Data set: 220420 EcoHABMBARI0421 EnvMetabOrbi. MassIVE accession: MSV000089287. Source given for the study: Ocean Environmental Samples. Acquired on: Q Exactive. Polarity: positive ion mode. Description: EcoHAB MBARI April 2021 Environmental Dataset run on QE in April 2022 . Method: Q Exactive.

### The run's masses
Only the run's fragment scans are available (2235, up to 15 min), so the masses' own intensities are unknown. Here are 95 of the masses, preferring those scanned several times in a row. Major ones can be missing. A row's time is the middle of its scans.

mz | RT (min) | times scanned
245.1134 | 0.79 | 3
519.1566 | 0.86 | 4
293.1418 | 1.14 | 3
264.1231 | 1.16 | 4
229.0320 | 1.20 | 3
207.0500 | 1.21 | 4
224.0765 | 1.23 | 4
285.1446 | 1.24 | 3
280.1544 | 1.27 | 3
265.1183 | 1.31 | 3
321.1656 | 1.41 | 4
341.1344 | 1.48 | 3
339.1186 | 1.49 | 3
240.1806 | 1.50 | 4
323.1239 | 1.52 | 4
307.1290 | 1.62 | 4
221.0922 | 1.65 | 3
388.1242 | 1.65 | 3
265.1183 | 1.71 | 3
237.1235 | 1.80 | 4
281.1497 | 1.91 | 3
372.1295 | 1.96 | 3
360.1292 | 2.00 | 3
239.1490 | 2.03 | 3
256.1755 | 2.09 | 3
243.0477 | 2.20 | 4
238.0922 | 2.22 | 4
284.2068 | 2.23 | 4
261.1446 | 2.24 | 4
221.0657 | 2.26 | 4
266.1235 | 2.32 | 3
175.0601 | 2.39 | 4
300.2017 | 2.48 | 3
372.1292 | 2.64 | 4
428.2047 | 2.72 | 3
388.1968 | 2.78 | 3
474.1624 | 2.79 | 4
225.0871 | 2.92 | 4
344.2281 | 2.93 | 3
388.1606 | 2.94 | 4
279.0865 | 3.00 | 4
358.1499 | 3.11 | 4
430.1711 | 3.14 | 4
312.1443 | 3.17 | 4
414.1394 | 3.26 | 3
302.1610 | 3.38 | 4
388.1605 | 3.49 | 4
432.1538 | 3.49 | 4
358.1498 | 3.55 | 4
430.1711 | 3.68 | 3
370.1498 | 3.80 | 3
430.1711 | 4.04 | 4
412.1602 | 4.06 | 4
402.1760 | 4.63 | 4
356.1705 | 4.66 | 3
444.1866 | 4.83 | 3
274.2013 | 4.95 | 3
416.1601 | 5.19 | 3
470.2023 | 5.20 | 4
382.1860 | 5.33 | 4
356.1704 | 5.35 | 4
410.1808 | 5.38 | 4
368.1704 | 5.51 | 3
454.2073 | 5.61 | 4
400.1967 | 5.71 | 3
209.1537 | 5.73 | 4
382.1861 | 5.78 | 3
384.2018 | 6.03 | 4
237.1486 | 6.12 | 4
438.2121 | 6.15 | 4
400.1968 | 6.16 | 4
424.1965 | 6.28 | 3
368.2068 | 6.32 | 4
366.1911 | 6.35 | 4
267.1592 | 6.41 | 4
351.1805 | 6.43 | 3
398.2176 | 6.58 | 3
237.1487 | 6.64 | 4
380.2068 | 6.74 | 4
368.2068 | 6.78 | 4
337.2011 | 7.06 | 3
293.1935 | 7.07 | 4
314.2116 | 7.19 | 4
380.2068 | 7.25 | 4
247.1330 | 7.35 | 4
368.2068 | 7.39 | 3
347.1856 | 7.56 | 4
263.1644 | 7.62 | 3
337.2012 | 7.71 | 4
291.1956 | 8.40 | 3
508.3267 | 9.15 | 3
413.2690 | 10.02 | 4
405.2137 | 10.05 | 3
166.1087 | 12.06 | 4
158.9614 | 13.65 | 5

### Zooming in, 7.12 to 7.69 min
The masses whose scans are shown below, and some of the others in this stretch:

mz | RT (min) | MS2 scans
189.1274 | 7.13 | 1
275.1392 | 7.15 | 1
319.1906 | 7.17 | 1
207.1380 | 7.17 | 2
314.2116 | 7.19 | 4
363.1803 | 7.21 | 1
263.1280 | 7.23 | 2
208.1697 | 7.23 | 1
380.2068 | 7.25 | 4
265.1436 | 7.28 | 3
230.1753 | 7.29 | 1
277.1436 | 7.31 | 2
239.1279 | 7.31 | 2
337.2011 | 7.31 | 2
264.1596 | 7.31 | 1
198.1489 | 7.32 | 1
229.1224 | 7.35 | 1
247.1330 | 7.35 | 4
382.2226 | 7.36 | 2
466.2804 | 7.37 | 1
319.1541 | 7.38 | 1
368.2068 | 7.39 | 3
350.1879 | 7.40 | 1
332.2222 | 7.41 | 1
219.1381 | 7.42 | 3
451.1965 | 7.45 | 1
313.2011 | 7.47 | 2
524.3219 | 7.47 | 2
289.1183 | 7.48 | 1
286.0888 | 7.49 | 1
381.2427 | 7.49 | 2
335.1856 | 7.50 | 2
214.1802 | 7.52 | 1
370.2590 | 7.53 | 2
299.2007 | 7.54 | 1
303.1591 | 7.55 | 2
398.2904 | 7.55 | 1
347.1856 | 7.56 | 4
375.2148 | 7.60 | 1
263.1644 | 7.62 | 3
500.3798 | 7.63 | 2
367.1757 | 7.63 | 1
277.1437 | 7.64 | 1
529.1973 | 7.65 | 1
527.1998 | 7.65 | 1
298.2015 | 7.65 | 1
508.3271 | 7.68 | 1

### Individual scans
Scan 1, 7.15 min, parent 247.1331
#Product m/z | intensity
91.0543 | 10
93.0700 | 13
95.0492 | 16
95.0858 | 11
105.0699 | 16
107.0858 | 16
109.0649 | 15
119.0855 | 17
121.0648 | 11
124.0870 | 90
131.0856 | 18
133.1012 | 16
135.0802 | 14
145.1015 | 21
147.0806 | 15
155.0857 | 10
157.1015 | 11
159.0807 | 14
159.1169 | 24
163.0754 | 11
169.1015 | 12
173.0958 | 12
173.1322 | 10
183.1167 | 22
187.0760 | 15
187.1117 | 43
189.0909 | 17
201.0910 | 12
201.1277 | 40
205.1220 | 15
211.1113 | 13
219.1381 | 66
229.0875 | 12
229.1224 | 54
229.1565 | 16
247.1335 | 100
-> The ion is C15H19O3+. Confidence 1.00.
Peaks:
  m/z 91.0543 C7H7+
  m/z 93.0700 C7H9+
  m/z 95.0492 C6H7O+
  m/z 95.0858 C7H11+
  m/z 105.0699 C8H9+
  m/z 107.0858 C8H11+
  m/z 109.0649 C7H9O+
  m/z 119.0855 C9H11+
  m/z 121.0648 C8H9O+
  m/z 131.0856 C10H11+
  m/z 133.1012 C10H13+
  m/z 135.0802 C9H11O+
  m/z 145.1015 C11H13+
  m/z 147.0806 C10H11O+
  m/z 155.0857 C12H11+ (loss of C3H8O3)
  m/z 157.1015 C12H13+ (loss of C3H6O3)
  m/z 159.0807 C11H11O+ (loss of C4H8O2)
  m/z 159.1169 C12H15+ (loss of C3H4O3)
  m/z 163.0754 C10H11O2+ (loss of C5H8O)
  m/z 169.1015 C13H13+ (loss of C2H6O3)
  m/z 173.0958 C12H13O+ (loss of C3H6O2)
  m/z 173.1322 C13H17+ (loss of C2H2O3)
  m/z 183.1167 C14H15+ (loss of CH2O2 + H2O)
  m/z 187.0760 C12H11O2+ (loss of C3H8O)
  m/z 187.1117 C13H15O+ (loss of C2H4O2)
  m/z 189.0909 C12H13O2+ (loss of C3H6O)
  m/z 201.0910 C13H13O2+ (loss of C2H6O)
  m/z 201.1277 C14H17O+ (loss of CH2O2)
  m/z 205.1220 C13H17O2+ (loss of C2H2O)
  m/z 211.1113 C15H15O+ (loss of 2 H2O)
  m/z 219.1381 C14H19O2+ (loss of CO)
  m/z 229.1224 C15H17O2+ (loss of H2O)
  m/z 247.1335 C15H19O3+ (precursor)

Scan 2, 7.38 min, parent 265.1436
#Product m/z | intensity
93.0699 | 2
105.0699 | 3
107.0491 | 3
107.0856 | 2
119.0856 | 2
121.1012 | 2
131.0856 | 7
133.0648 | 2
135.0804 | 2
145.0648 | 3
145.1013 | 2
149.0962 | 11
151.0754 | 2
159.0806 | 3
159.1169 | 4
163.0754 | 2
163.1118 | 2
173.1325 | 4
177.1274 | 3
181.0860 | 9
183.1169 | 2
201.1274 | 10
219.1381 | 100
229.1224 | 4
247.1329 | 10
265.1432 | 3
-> C15H21O4+; most likely C15H20O4 as [M+H]+. No structure assigned. Confidence 0.90.
Ranked candidates for C15H20O4 [M+H]+:
  0.21 C=C1C(=O)OCC1CC=C(C)CC1CC(C)C(=O)O1
  0.03 coriolopsin B, CC1(C)CC2=C(C(=O)O)C3CCC(C)(OC3=O)C2C1
  0.76 not listed
Peaks:
  m/z 131.0856 C10H11+
  m/z 149.0962 C10H13O+
  m/z 159.1169 C12H15+
  m/z 181.0860 C10H13O3+ (loss of C5H8O)
  m/z 201.1274 C14H17O+ (loss of CH2O2 + H2O)
  m/z 219.1381 C14H19O2+ (loss of CH2O2)
  m/z 247.1329 C15H19O3+ (loss of H2O)
  m/z 265.1432 C15H21O4+ (precursor)

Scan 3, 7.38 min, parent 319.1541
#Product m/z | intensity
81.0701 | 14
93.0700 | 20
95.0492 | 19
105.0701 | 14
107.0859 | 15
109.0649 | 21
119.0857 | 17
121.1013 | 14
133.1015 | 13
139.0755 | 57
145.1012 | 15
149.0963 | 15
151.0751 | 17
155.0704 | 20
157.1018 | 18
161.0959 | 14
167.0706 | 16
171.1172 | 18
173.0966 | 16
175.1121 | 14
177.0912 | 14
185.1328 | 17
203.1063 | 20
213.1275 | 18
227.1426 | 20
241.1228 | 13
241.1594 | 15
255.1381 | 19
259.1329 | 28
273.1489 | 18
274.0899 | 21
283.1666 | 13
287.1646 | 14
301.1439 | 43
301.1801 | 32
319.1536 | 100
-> [M+H]+ of C18H22O5; best candidate, uncertain: Eurycolactone D, CC1CC(=O)C2(C)C1=CC(=O)C1(C)C3C(=O)OC(C3C)C(O)C21. Confidence 0.65.
Ranked candidates for C18H22O5 [M+H]+:
  0.65 Eurycolactone D, CC1CC(=O)C2(C)C1=CC(=O)C1(C)C3C(=O)OC(C3C)C(O)C21
  0.35 not listed
Peaks:
  m/z 81.0701 C6H9+
  m/z 93.0700 C7H9+
  m/z 95.0492 C6H7O+
  m/z 105.0701 C8H9+
  m/z 107.0859 C8H11+
  m/z 109.0649 C7H9O+
  m/z 119.0857 C9H11+
  m/z 121.1013 C9H13+
  m/z 133.1015 C10H13+
  m/z 139.0755 C8H11O2+
  m/z 145.1012 C11H13+
  m/z 149.0963 C10H13O+
  m/z 151.0751 C9H11O2+
  m/z 155.0704 C8H11O3+
  m/z 157.1018 C12H13+
  m/z 161.0959 C11H13O+
  m/z 167.0706 C9H11O3+
  m/z 171.1172 C13H15+
  m/z 173.0966 C12H13O+
  m/z 175.1121 C12H15O+
  m/z 177.0912 C11H13O2+
  m/z 185.1328 C14H17+
  m/z 203.1063 C13H15O2+
  m/z 213.1275 C15H17O+
  m/z 227.1426 C16H19O+ (loss of C2H4O4)
  m/z 241.1228 C16H17O2+ (loss of C2H6O3)
  m/z 241.1594 C17H21O+ (loss of CH2O4)
  m/z 255.1381 C17H19O2+ (loss of CH2O2 + H2O)
  m/z 259.1329 C16H19O3+ (loss of C2H4O2)
  m/z 273.1489 C17H21O3+ (loss of CH2O2)
  m/z 301.1439 C18H21O4+ (loss of H2O)
  m/z 319.1536 C18H23O5+ (precursor)

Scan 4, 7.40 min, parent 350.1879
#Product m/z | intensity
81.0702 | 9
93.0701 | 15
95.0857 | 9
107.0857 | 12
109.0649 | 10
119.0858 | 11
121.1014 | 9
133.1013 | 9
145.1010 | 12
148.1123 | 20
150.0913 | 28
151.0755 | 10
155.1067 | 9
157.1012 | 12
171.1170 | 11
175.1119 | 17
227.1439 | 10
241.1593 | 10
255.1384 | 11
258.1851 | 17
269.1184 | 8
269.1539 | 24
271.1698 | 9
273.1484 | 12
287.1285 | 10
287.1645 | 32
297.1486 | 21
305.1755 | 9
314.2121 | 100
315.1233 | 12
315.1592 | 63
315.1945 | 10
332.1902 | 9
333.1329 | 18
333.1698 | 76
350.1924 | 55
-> Precursor loses HCl to 314.2121. Small ions: 171.1170 C13H15+, 157.1012 C12H13+, 155.1067 C9H15O2+, 151.0755 C9H11O2+, 150.0913 C9H12NO+, 148.1123 C10H14N+, 145.1010 C11H13+, 133.1013 C10H13+, 121.1014 C9H13+, 119.0858 C9H11+, 109.0649 C7H9O+, 107.0857 C8H11+, 95.0857 C7H11+, 93.0701 C7H9+, 81.0702 C6H9+.

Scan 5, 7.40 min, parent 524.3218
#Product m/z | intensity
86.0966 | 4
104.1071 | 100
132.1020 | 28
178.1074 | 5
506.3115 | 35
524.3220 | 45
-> Tentative composition C28H46NO8+. Confidence 0.84.
Peaks:
  m/z 86.0966 C5H12N+
  m/z 104.1071 C5H14NO+
  m/z 132.1020 C6H14NO2+
  m/z 178.1074 C7H16NO4+
  m/z 506.3115 C28H44NO7+ (loss of H2O)
  m/z 524.3220 C28H46NO8+ (precursor)

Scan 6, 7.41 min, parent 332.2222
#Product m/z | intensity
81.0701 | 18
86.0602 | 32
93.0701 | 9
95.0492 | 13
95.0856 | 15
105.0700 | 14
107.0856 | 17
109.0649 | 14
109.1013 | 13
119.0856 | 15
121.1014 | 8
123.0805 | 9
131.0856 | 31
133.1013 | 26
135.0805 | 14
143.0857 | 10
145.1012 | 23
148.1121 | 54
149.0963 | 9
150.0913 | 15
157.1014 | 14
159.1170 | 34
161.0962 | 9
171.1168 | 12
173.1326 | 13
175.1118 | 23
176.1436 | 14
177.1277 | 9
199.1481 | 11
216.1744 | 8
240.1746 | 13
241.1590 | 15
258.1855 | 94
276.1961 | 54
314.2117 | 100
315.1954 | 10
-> The ion is C20H30NO3+. Confidence 0.99.
Peaks:
  m/z 81.0701 C6H9+
  m/z 86.0602 C4H8NO+
  m/z 93.0701 C7H9+
  m/z 95.0492 C6H7O+
  m/z 95.0856 C7H11+
  m/z 105.0700 C8H9+
  m/z 107.0856 C8H11+
  m/z 109.0649 C7H9O+
  m/z 109.1013 C8H13+
  m/z 119.0856 C9H11+
  m/z 121.1014 C9H13+
  m/z 123.0805 C8H11O+
  m/z 131.0856 C10H11+
  m/z 133.1013 C10H13+
  m/z 135.0805 C9H11O+
  m/z 143.0857 C11H11+
  m/z 145.1012 C11H13+
  m/z 148.1121 C10H14N+
  m/z 149.0963 C10H13O+
  m/z 150.0913 C9H12NO+
  m/z 157.1014 C12H13+
  m/z 159.1170 C12H15+
  m/z 161.0962 C11H13O+
  m/z 171.1168 C13H15+
  m/z 173.1326 C13H17+
  m/z 175.1118 C12H15O+
  m/z 176.1436 C12H18N+
  m/z 177.1277 C12H17O+
  m/z 199.1481 C15H19+
  m/z 216.1744 C15H22N+
  m/z 240.1746 C17H22N+ (loss of C3H8O3)
  m/z 241.1590 C17H21O+ (loss of C3H9NO2)
  m/z 258.1855 C17H24NO+ (loss of C3H6O2)
  m/z 276.1961 C17H26NO2+ (loss of C3H4O)
  m/z 314.2117 C20H28NO2+ (loss of H2O)
  m/z 315.1954 C20H27O3+ (loss of NH3)

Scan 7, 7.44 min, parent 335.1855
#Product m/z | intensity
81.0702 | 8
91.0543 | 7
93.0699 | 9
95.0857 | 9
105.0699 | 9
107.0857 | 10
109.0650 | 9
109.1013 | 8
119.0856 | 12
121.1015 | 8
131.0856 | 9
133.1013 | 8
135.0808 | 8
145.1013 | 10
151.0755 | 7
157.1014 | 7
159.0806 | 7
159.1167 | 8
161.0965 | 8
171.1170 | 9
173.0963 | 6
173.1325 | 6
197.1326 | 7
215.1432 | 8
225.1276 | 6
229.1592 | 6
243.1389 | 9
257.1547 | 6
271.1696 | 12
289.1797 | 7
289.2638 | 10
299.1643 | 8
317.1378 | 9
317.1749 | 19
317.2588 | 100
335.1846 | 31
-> The ion is C19H27O5+.

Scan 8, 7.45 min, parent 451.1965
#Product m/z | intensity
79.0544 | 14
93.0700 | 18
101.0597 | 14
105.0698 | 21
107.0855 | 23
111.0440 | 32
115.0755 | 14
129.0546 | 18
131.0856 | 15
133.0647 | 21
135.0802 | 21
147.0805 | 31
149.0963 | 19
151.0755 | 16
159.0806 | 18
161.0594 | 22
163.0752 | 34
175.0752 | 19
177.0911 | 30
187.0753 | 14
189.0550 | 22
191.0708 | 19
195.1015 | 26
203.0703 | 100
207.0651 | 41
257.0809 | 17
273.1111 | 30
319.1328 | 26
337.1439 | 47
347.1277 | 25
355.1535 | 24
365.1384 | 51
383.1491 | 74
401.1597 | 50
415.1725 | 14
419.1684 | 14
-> The ion is C23H31O9+. Confidence 1.00.
Peaks:
  m/z 79.0544 C6H7+
  m/z 93.0700 C7H9+
  m/z 101.0597 C5H9O2+
  m/z 105.0698 C8H9+
  m/z 107.0855 C8H11+
  m/z 111.0440 C6H7O2+
  m/z 115.0755 C6H11O2+
  m/z 129.0546 C6H9O3+
  m/z 131.0856 C10H11+
  m/z 133.0647 C9H9O+
  m/z 135.0802 C9H11O+
  m/z 147.0805 C10H11O+
  m/z 149.0963 C10H13O+
  m/z 151.0755 C9H11O2+
  m/z 159.0806 C11H11O+
  m/z 161.0594 C10H9O2+
  m/z 163.0752 C10H11O2+
  m/z 175.0752 C11H11O2+
  m/z 177.0911 C11H13O2+
  m/z 187.0753 C12H11O2+
  m/z 189.0550 C11H9O3+
  m/z 191.0708 C11H11O3+
  m/z 195.1015 C11H15O3+
  m/z 203.0703 C12H11O3+
  m/z 207.0651 C11H11O4+
  m/z 257.0809 C15H13O4+
  m/z 319.1328 C21H19O3+
  m/z 337.1439 C21H21O4+
  m/z 347.1277 C22H19O4+
  m/z 355.1535 C21H23O5+
  m/z 365.1384 C22H21O5+
  m/z 383.1491 C22H23O6+
  m/z 401.1597 C22H25O7+

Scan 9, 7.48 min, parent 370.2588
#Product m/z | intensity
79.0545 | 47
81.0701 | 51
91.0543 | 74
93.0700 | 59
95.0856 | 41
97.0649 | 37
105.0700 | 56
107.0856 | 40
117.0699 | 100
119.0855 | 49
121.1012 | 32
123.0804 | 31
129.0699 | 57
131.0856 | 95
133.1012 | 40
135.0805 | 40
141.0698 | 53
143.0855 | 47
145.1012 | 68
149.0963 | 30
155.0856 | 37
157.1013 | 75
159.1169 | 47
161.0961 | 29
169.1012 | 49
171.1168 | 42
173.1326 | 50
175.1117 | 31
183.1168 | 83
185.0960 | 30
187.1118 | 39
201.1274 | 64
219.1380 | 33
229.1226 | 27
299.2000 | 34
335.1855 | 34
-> The ion is C20H36NO5+. Confidence 1.00.
Peaks:
  m/z 79.0545 C6H7+
  m/z 81.0701 C6H9+
  m/z 91.0543 C7H7+
  m/z 93.0700 C7H9+
  m/z 95.0856 C7H11+
  m/z 97.0649 C6H9O+
  m/z 105.0700 C8H9+
  m/z 107.0856 C8H11+
  m/z 117.0699 C9H9+
  m/z 119.0855 C9H11+
  m/z 121.1012 C9H13+
  m/z 123.0804 C8H11O+
  m/z 129.0699 C10H9+
  m/z 131.0856 C10H11+
  m/z 133.1012 C10H13+
  m/z 135.0805 C9H11O+
  m/z 141.0698 C11H9+
  m/z 143.0855 C11H11+
  m/z 145.1012 C11H13+
  m/z 149.0963 C10H13O+
  m/z 155.0856 C12H11+
  m/z 157.1013 C12H13+
  m/z 159.1169 C12H15+
  m/z 161.0961 C11H13O+
  m/z 169.1012 C13H13+
  m/z 171.1168 C13H15+
  m/z 173.1326 C13H17+
  m/z 175.1117 C12H15O+
  m/z 183.1168 C14H15+
  m/z 185.0960 C13H13O+
  m/z 187.1118 C13H15O+
  m/z 201.1274 C14H17O+
  m/z 299.2000 C20H27O2+

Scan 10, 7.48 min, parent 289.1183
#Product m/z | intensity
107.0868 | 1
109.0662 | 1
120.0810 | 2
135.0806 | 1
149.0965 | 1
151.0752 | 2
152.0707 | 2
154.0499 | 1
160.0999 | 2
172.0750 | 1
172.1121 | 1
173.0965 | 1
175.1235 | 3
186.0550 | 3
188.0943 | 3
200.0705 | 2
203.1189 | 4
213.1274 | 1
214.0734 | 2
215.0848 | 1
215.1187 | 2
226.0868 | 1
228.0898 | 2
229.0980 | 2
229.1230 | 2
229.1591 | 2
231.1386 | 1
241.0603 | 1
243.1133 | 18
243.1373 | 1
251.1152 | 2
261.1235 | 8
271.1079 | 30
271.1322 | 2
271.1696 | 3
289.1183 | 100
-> C15H17N2O4+; most likely C15H16N2O4 as [M+H]+. No structure assigned. Confidence 0.97.
Peaks:
  m/z 120.0810 C8H10N+
  m/z 151.0752 C9H11O2+
  m/z 152.0707 C8H10NO2+
  m/z 154.0499 C7H8NO3+
  m/z 175.1235 C11H15N2+
  m/z 186.0550 C11H8NO2+
  m/z 188.0943 C11H12N2O+•
  m/z 200.0705 C12H10NO2+ (loss of C3H7NO2)
  m/z 203.1189 C12H15N2O+ (loss of C3H2O3)
  m/z 215.1187 C13H15N2O+ (loss of C2H2O3)
  m/z 226.0868 C14H12NO2+ (loss of CH5NO2)
  m/z 229.0980 C13H13N2O2+ (loss of C2H4O2)
  m/z 241.0603 C13H9N2O3+
  m/z 243.1133 C14H15N2O2+ (loss of CH2O2)
  m/z 261.1235 C14H17N2O3+ (loss of CO)
  m/z 271.1079 C15H15N2O3+ (loss of H2O)
  m/z 289.1183 C15H17N2O4+ (precursor)

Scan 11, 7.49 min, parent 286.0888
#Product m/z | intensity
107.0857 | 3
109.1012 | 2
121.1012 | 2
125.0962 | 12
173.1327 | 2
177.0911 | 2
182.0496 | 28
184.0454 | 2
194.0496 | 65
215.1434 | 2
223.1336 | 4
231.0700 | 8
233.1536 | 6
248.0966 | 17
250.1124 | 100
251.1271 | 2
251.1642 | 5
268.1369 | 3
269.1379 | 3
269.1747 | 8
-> C11H17ClN5S+; most likely C11H16ClN5S as [M+H]+. No structure assigned. Confidence 0.71.
Peaks:
  m/z 182.0496 C6H8N5S+
  m/z 194.0496 C7H8N5S+ (loss of C4H9Cl)
  m/z 250.1124 C11H16N5S+ (loss of HCl)

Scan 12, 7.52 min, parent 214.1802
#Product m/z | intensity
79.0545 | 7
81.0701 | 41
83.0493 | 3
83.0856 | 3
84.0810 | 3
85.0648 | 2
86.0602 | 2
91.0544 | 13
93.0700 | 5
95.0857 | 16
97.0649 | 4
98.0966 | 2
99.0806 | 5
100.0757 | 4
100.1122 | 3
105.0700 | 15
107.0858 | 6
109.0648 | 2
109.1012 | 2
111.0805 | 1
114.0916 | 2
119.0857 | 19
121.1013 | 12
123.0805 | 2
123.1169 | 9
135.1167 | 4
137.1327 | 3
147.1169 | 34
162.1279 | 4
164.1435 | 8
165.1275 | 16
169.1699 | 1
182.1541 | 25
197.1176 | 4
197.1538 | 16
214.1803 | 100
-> The ion is C12H24NO2+. Confidence 1.00.
Peaks:
  m/z 79.0545 C6H7+
  m/z 81.0701 C6H9+
  m/z 83.0493 C5H7O+
  m/z 83.0856 C6H11+
  m/z 84.0810 C5H10N+
  m/z 85.0648 C5H9O+
  m/z 86.0602 C4H8NO+
  m/z 91.0544 C7H7+
  m/z 93.0700 C7H9+
  m/z 95.0857 C7H11+
  m/z 97.0649 C6H9O+
  m/z 98.0966 C6H12N+
  m/z 99.0806 C6H11O+
  m/z 100.0757 C5H10NO+
  m/z 100.1122 C6H14N+
  m/z 105.0700 C8H9+
  m/z 107.0858 C8H11+
  m/z 109.0648 C7H9O+
  m/z 109.1012 C8H13+
  m/z 114.0916 C6H12NO+
  m/z 119.0857 C9H11+
  m/z 121.1013 C9H13+
  m/z 123.1169 C9H15+ (loss of C3H9NO2)
  m/z 135.1167 C10H15+
  m/z 137.1327 C10H17+ (loss of C2H7NO2)
  m/z 147.1169 C11H15+
  m/z 162.1279 C11H16N+
  m/z 164.1435 C11H18N+
  m/z 165.1275 C11H17O+
  m/z 182.1541 C11H20NO+ (loss of CH4O)
  m/z 197.1538 C12H21O2+ (loss of NH3)
  m/z 214.1803 C12H24NO2+ (precursor)

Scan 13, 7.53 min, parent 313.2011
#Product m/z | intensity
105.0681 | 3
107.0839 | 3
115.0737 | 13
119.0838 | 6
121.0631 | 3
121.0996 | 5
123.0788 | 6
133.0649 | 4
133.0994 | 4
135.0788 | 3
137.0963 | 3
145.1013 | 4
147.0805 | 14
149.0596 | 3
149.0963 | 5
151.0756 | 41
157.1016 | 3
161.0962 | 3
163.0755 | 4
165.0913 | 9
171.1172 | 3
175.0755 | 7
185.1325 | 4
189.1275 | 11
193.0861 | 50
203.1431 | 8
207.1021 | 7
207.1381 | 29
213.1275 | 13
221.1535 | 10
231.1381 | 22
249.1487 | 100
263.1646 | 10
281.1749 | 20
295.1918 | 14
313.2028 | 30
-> C17H29O5+; most likely C17H28O5 as [M+H]+. No structure assigned. Confidence 0.83.
Ranked candidates for C17H28O5 [M+H]+:
  0.11 Arteether, CCOC1OC2OC3(C)CCC4C(C)CCC(C1C)C24OO3
  0.10 methyl 9-(2-methoxy-3,4-dimethyl-5-oxofuran-2-yl)nonanoate, COC(=O)CCCCCCCCC1(OC)OC(=O)C(C)=C1C
  0.79 not listed
Peaks:
  m/z 147.0805 C10H11O+
  m/z 149.0963 C10H13O+
  m/z 151.0756 C9H11O2+
  m/z 163.0755 C10H11O2+
  m/z 165.0913 C10H13O2+
  m/z 185.1325 C14H17+
  m/z 203.1431 C14H19O+
  m/z 207.1381 C13H19O2+
  m/z 213.1275 C15H17O+
  m/z 221.1535 C14H21O2+ (loss of C3H8O3)
  m/z 231.1381 C15H19O2+
  m/z 249.1487 C15H21O3+
  m/z 263.1646 C16H23O3+
  m/z 281.1749 C16H25O4+ (loss of CH4O)
  m/z 313.2028 C17H29O5+ (precursor)

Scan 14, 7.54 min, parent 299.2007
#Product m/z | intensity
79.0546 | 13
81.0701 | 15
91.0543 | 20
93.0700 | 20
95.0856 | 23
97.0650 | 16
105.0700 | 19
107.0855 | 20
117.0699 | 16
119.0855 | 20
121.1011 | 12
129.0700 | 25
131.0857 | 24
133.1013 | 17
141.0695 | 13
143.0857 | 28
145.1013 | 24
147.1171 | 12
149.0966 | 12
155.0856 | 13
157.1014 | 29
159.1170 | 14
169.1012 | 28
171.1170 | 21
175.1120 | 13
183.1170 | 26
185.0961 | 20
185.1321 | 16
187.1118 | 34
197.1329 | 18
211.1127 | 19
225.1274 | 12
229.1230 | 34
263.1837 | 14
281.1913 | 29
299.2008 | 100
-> The ion is C20H27O2+. Confidence 1.00.
Peaks:
  m/z 79.0546 C6H7+
  m/z 81.0701 C6H9+
  m/z 91.0543 C7H7+
  m/z 93.0700 C7H9+
  m/z 95.0856 C7H11+
  m/z 97.0650 C6H9O+
  m/z 105.0700 C8H9+
  m/z 107.0855 C8H11+
  m/z 117.0699 C9H9+
  m/z 119.0855 C9H11+
  m/z 121.1011 C9H13+
  m/z 129.0700 C10H9+
  m/z 131.0857 C10H11+
  m/z 133.1013 C10H13+
  m/z 141.0695 C11H9+
  m/z 143.0857 C11H11+
  m/z 145.1013 C11H13+
  m/z 147.1171 C11H15+
  m/z 149.0966 C10H13O+
  m/z 155.0856 C12H11+
  m/z 157.1014 C12H13+
  m/z 159.1170 C12H15+
  m/z 169.1012 C13H13+
  m/z 171.1170 C13H15+
  m/z 175.1120 C12H15O+
  m/z 183.1170 C14H15+
  m/z 185.0961 C13H13O+
  m/z 185.1321 C14H17+
  m/z 187.1118 C13H15O+
  m/z 197.1329 C15H17+
  m/z 211.1127 C15H15O+ (loss of C5H12O)
  m/z 225.1274 C16H17O+ (loss of C4H10O)
  m/z 229.1230 C15H17O2+ (loss of C5H10)
  m/z 299.2008 C20H27O2+ (precursor)

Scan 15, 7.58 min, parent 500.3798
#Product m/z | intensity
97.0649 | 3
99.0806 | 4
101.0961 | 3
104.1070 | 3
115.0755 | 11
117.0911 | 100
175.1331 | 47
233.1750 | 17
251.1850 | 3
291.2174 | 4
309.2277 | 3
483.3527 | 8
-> [M+NH4]+ of C24H50O9, probably PPG (8), CC(O)COC(C)COC(C)COC(C)COC(C)COC(C)COC(C)COC(C)CO. Confidence 0.76.
Ranked candidates for C24H50O9 [M+NH4]+:
  0.76 PPG (8), CC(O)COC(C)COC(C)COC(C)COC(C)COC(C)COC(C)COC(C)CO
  0.05 OCCCOCCCOCCCOCCCOCCCOCCCOCCCOCCCO
  0.04 CC(O)COC(C)COC(C)COC(C)COCC(C)OCC(C)OCC(C)OCC(C)O
  0.15 not listed
Peaks:
  m/z 99.0806 C6H11O+
  m/z 115.0755 C6H11O2+
  m/z 117.0911 C6H13O2+
  m/z 175.1331 C9H19O3+
  m/z 233.1750 C12H25O4+
  m/z 483.3527 C24H51O9+ (loss of NH3)

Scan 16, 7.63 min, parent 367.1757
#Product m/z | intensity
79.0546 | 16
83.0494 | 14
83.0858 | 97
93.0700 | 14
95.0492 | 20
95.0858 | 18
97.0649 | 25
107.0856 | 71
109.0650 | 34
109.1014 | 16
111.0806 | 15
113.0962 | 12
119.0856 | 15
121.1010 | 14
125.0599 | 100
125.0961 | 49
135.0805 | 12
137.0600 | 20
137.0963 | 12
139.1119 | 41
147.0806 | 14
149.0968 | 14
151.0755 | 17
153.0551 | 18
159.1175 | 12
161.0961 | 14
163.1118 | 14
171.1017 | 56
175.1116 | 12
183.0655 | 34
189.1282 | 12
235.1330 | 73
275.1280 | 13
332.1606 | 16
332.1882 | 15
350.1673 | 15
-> C19H27O7+; most likely C19H26O7 as [M+H]+. No structure assigned. Confidence 0.77.
Peaks:
  m/z 79.0546 C6H7+
  m/z 83.0494 C5H7O+
  m/z 83.0858 C6H11+
  m/z 93.0700 C7H9+
  m/z 95.0492 C6H7O+
  m/z 95.0858 C7H11+
  m/z 97.0649 C6H9O+
  m/z 107.0856 C8H11+
  m/z 109.0650 C7H9O+
  m/z 109.1014 C8H13+
  m/z 111.0806 C7H11O+
  m/z 113.0962 C7H13O+
  m/z 119.0856 C9H11+
  m/z 121.1010 C9H13+
  m/z 125.0599 C7H9O2+
  m/z 125.0961 C8H13O+
  m/z 135.0805 C9H11O+
  m/z 137.0600 C8H9O2+
  m/z 137.0963 C9H13O+
  m/z 139.1119 C9H15O+
  m/z 147.0806 C10H11O+
  m/z 149.0968 C10H13O+
  m/z 151.0755 C9H11O2+
  m/z 153.0551 C8H9O3+
  m/z 159.1175 C12H15+
  m/z 161.0961 C11H13O+
  m/z 163.1118 C11H15O+
  m/z 171.1017 C9H15O3+
  m/z 175.1116 C12H15O+
  m/z 183.0655 C9H11O4+
  m/z 189.1282 C13H17O+
  m/z 235.1330 C14H19O3+
  m/z 275.1280 C16H19O4+ (loss of C3H8O3)

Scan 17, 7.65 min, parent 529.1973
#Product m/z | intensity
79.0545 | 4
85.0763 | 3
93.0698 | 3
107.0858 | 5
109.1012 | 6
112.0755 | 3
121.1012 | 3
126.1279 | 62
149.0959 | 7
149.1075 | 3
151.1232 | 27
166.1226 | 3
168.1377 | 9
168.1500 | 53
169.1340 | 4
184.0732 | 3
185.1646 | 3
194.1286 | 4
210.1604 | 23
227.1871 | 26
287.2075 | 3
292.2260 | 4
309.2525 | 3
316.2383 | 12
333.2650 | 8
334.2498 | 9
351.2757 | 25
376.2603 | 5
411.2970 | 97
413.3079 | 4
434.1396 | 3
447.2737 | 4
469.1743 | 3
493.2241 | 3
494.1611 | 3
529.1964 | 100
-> Small ions: 168.1500 C9H18N3+, 151.1232 C9H15N2+, 149.0959 C10H13O+, 126.1279 C8H16N+, 109.1012 C8H13+, 107.0858 C8H11+.

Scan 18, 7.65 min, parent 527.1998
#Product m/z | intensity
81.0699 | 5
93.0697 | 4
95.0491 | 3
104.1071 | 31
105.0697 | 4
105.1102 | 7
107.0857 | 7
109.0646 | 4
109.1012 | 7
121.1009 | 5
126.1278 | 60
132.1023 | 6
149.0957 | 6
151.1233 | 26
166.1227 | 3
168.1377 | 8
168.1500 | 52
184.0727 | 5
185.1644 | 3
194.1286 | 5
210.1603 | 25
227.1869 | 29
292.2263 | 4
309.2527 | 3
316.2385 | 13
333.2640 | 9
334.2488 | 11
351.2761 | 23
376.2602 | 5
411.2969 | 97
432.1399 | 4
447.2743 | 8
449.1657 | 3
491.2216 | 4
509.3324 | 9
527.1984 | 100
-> Small ions: 168.1500 C9H18N3+, 151.1233 C9H15N2+, 149.0957 C10H13O+, 132.1023 C6H14NO2+, 126.1278 C8H16N+, 109.1012 C8H13+, 107.0857 C8H11+, 104.1071 C5H14NO+, 81.0699 C6H9+.

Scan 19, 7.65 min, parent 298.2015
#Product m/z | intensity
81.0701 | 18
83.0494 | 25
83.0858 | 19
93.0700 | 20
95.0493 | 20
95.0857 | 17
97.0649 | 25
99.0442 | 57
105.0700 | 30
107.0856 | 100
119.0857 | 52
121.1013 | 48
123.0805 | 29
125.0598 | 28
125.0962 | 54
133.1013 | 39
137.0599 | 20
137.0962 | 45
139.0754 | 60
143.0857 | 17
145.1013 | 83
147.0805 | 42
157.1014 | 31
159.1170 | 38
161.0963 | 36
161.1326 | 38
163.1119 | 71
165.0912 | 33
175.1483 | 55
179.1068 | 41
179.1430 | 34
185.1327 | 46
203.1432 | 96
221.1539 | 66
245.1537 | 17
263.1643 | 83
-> The ion is C16H28NO4+. Confidence 1.00.
Peaks:
  m/z 81.0701 C6H9+
  m/z 83.0494 C5H7O+
  m/z 83.0858 C6H11+
  m/z 93.0700 C7H9+
  m/z 95.0493 C6H7O+
  m/z 95.0857 C7H11+
  m/z 97.0649 C6H9O+
  m/z 99.0442 C5H7O2+
  m/z 105.0700 C8H9+
  m/z 107.0856 C8H11+
  m/z 119.0857 C9H11+
  m/z 121.1013 C9H13+
  m/z 123.0805 C8H11O+
  m/z 125.0598 C7H9O2+
  m/z 125.0962 C8H13O+
  m/z 133.1013 C10H13+
  m/z 137.0599 C8H9O2+
  m/z 137.0962 C9H13O+
  m/z 139.0754 C8H11O2+
  m/z 143.0857 C11H11+
  m/z 145.1013 C11H13+
  m/z 147.0805 C10H11O+
  m/z 157.1014 C12H13+
  m/z 159.1170 C12H15+
  m/z 161.0963 C11H13O+
  m/z 161.1326 C12H17+
  m/z 163.1119 C11H15O+
  m/z 165.0912 C10H13O2+
  m/z 175.1483 C13H19+
  m/z 179.1068 C11H15O2+
  m/z 179.1430 C12H19O+
  m/z 185.1327 C14H17+
  m/z 203.1432 C14H19O+
  m/z 221.1539 C14H21O2+ (loss of C2H7NO2)
  m/z 245.1537 C16H21O2+ (loss of 2 H2O + NH3)
  m/z 263.1643 C16H23O3+ (loss of H2O + NH3)

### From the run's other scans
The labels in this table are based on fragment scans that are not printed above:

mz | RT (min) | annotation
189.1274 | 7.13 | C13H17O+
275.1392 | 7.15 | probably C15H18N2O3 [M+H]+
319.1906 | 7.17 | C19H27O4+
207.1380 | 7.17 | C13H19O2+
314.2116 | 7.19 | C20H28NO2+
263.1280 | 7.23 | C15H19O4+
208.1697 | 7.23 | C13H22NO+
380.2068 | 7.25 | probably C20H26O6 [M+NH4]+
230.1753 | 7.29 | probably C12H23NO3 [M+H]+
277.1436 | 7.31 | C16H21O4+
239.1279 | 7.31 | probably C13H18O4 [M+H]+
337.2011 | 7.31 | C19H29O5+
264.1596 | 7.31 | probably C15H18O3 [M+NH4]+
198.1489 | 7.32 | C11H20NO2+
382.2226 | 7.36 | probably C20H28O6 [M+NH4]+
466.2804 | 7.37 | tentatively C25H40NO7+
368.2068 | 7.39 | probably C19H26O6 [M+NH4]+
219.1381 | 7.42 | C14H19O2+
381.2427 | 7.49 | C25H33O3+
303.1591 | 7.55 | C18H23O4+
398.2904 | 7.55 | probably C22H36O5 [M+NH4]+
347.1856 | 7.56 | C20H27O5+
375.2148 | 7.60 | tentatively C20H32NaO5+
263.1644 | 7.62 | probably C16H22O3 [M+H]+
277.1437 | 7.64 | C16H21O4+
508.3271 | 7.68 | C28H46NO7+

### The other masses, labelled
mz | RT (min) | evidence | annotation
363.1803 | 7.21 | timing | probably [M+H]+ of the molecule that gives 380.2068 (C20H26O6)
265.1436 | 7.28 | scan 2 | probably C15H20O4 [M+H]+
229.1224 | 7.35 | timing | probably [M+H-H2O]+ of the molecule that gives 264.1596 (C15H18O3)
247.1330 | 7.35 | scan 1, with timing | probably [M+H-H2O]+ of the molecule that gives 265.1436 (C15H20O4)
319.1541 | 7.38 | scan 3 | tentatively Eurycolactone D, C18H22O5 [M+H]+
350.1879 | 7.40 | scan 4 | unknown
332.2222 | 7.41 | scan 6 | C20H30NO3+
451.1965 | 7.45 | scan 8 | C23H31O9+
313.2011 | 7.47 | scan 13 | probably C17H28O5 [M+H]+
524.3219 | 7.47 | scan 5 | tentatively C28H46NO8+
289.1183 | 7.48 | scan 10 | probably C15H16N2O4 [M+H]+
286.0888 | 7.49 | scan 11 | probably C11H16ClN5S [M+H]+
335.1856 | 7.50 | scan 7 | probably C19H27O5+
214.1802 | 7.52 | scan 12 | C12H24NO2+
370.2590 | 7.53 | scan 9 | C20H36NO5+
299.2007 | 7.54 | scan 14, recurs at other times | C20H27O2+ (perhaps background, or a peak's tail)
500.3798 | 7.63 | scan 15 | likely PPG (8), C24H50O9 [M+NH4]+, usually a lab contaminant
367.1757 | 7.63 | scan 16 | probably C19H26O7 [M+H]+
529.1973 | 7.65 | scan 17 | unknown
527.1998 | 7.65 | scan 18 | unknown
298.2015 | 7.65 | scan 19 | C16H28NO4+

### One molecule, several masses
- At 7.25 min, 2 masses probably come from one molecule, C20H26O6: 380.2068 [M+NH4]+ and 363.1803 [M+H]+.
- At 7.28 min, 2 masses probably come from one molecule, C15H20O4: 265.1436 [M+H]+ and 247.1330 [M+H-H2O]+.
- At 7.31 min, 2 masses probably come from one molecule, C15H18O3: 264.1596 [M+NH4]+ and 229.1224 [M+H-H2O]+.